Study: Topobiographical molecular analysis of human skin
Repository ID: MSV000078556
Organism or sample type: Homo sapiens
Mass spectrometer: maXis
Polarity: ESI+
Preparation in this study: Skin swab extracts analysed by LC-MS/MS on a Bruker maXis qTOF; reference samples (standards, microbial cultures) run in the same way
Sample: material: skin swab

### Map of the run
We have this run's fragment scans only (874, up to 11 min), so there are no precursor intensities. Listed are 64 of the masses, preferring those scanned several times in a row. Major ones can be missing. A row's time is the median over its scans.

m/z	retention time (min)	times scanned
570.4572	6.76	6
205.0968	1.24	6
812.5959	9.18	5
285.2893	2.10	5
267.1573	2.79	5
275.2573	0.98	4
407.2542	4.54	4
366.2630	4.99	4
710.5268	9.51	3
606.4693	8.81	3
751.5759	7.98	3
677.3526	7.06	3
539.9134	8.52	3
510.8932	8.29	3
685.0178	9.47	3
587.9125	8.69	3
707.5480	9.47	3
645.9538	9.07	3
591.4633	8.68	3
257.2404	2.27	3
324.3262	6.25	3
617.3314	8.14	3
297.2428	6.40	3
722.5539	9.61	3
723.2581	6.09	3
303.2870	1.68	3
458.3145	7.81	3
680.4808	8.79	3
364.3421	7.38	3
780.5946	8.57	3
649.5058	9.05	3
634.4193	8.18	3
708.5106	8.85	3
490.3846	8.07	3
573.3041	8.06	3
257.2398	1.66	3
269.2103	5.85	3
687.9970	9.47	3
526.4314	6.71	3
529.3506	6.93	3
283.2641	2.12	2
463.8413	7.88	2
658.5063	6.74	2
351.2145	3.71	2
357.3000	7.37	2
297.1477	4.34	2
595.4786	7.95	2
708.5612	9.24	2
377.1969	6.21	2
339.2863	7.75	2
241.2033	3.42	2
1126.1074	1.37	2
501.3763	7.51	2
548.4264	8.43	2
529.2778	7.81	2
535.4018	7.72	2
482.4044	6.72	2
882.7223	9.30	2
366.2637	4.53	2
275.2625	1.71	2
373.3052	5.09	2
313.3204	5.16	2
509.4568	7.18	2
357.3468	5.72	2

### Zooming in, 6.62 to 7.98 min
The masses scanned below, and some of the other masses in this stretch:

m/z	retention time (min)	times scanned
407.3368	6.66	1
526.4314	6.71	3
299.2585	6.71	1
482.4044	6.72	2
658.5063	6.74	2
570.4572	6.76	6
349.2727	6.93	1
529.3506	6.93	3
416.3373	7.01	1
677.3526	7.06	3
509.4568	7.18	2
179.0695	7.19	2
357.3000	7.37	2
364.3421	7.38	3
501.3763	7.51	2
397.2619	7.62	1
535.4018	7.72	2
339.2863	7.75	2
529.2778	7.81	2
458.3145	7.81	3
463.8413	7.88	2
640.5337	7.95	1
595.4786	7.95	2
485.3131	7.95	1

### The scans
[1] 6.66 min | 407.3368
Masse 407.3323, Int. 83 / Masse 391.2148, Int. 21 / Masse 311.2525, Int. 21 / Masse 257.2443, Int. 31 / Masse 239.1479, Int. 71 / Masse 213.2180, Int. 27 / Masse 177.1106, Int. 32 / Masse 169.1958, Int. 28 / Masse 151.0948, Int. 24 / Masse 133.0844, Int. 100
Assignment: The ion is C22H47O6+. Likely class: Organooxygen compounds. May be an in-source fragment.
Peak assignments: 151.0948 C6H15O4+; 169.1958 C12H25+; 213.2180 C14H29O+; 239.1479 C10H23O6+; 257.2443 C16H33O2+; 407.3323 C22H47O6+ (precursor)

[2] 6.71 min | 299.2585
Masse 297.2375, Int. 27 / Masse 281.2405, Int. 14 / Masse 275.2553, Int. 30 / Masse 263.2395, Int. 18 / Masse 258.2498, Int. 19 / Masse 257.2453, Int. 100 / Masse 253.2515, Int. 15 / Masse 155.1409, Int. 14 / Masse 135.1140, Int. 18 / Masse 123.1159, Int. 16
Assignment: Ion formula probably C18H35O3+.
Peak assignments: 123.1159 C9H15+; 155.1409 C10H19O+; 253.2515 C17H33O+; 257.2453 C16H33O2+

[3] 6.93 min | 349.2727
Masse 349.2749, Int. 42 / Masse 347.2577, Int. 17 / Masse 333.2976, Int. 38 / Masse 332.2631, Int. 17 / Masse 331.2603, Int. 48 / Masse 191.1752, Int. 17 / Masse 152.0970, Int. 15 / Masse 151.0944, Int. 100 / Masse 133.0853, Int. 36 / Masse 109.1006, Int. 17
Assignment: Ion formula probably C22H37O3+. This ion alone may not settle the call.

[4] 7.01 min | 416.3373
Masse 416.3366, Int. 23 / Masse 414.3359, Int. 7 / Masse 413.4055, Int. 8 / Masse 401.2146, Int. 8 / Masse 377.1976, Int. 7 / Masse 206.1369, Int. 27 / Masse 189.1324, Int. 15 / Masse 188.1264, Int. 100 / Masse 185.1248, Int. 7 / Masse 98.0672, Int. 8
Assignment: Likely formula C23H45NO5 ([M+H]+, ion C23H46NO5+). Likely class: Fatty Acyls. This scan alone may not settle the call.
Candidates for C23H45NO5 [M+H]+, with the chance of each: CCCCCCCCCCCCCC(=O)OCCCNC(=O)C(O)C(C)(C)CO (in silico): 0.13; none of these: 0.87
Peak assignments: 188.1264 C9H18NO3+; 206.1369 C9H20NO4+; 416.3366 C23H46NO5+ (precursor)

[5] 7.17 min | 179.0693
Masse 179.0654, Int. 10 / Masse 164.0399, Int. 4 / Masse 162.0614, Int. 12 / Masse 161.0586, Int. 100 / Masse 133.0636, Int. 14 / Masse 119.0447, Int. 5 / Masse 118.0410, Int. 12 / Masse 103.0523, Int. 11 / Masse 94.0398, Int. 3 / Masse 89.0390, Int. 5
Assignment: The ion is C10H11O3+. Likely class: Cinnamic acids and derivatives. May be an in-source fragment.
Peak assignments: 89.0390 C7H5+; 103.0523 C8H7+; 133.0636 C9H9O+; 161.0586 C10H9O2+

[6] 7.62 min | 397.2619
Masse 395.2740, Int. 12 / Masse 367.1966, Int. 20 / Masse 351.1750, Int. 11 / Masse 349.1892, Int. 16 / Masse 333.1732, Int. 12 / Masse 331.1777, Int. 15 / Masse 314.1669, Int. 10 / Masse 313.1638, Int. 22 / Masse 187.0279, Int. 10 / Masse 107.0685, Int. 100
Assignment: Ion formula probably C19H41O6S+. This ion alone may not settle the call.
Peak assignments: 107.0685 C4H11O3+; 187.0279 C4H11O6S+; 313.1638 C13H29O6S+

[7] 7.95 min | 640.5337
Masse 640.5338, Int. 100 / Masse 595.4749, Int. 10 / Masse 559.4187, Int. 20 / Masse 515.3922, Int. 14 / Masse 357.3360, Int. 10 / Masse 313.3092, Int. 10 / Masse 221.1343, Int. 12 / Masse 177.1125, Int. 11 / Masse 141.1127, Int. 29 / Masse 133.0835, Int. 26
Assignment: Ion formula probably C34H74NO9+.

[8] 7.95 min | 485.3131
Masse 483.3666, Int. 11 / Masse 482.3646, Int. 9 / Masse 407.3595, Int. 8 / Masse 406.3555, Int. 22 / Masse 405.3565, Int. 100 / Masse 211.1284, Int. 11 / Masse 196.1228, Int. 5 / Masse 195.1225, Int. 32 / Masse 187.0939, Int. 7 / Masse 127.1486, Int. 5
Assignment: Likely formula C23H48O8S ([M+H]+, ion C23H49O8S+). Likely class: Organic sulfuric acids and derivatives.
Candidates for C23H48O8S [M+H]+, with the chance of each: CCCCCCCCCCCCCCCOCCOCCOCCOCCOS(=O)(=O)O: 0.52; none of these: 0.48
Peak assignments: 127.1486 C9H19+; 187.0939 C9H15O4+; 195.1225 C8H19O5+; 405.3565 C23H49O5+

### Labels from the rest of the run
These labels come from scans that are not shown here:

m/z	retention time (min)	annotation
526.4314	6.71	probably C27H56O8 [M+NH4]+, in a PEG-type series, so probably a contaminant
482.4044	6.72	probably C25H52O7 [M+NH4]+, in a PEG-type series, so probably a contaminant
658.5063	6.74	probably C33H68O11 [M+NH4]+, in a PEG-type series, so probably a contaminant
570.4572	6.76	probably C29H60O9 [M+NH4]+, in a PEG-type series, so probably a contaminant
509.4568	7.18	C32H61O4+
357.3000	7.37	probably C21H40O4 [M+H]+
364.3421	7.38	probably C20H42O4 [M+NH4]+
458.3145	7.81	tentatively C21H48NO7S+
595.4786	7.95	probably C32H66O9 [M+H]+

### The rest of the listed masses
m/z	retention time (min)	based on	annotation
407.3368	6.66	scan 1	C22H47O6+
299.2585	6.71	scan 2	tentatively C18H35O3+
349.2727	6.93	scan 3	tentatively C22H37O3+
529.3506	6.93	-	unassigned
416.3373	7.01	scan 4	probably C23H45NO5 [M+H]+
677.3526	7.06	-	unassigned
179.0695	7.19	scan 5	C10H11O3+
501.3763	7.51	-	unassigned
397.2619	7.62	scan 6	tentatively C19H41O6S+
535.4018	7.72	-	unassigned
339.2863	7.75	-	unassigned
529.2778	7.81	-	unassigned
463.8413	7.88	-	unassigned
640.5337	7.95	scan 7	tentatively C34H74NO9+
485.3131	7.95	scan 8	probably C23H48O8S [M+H]+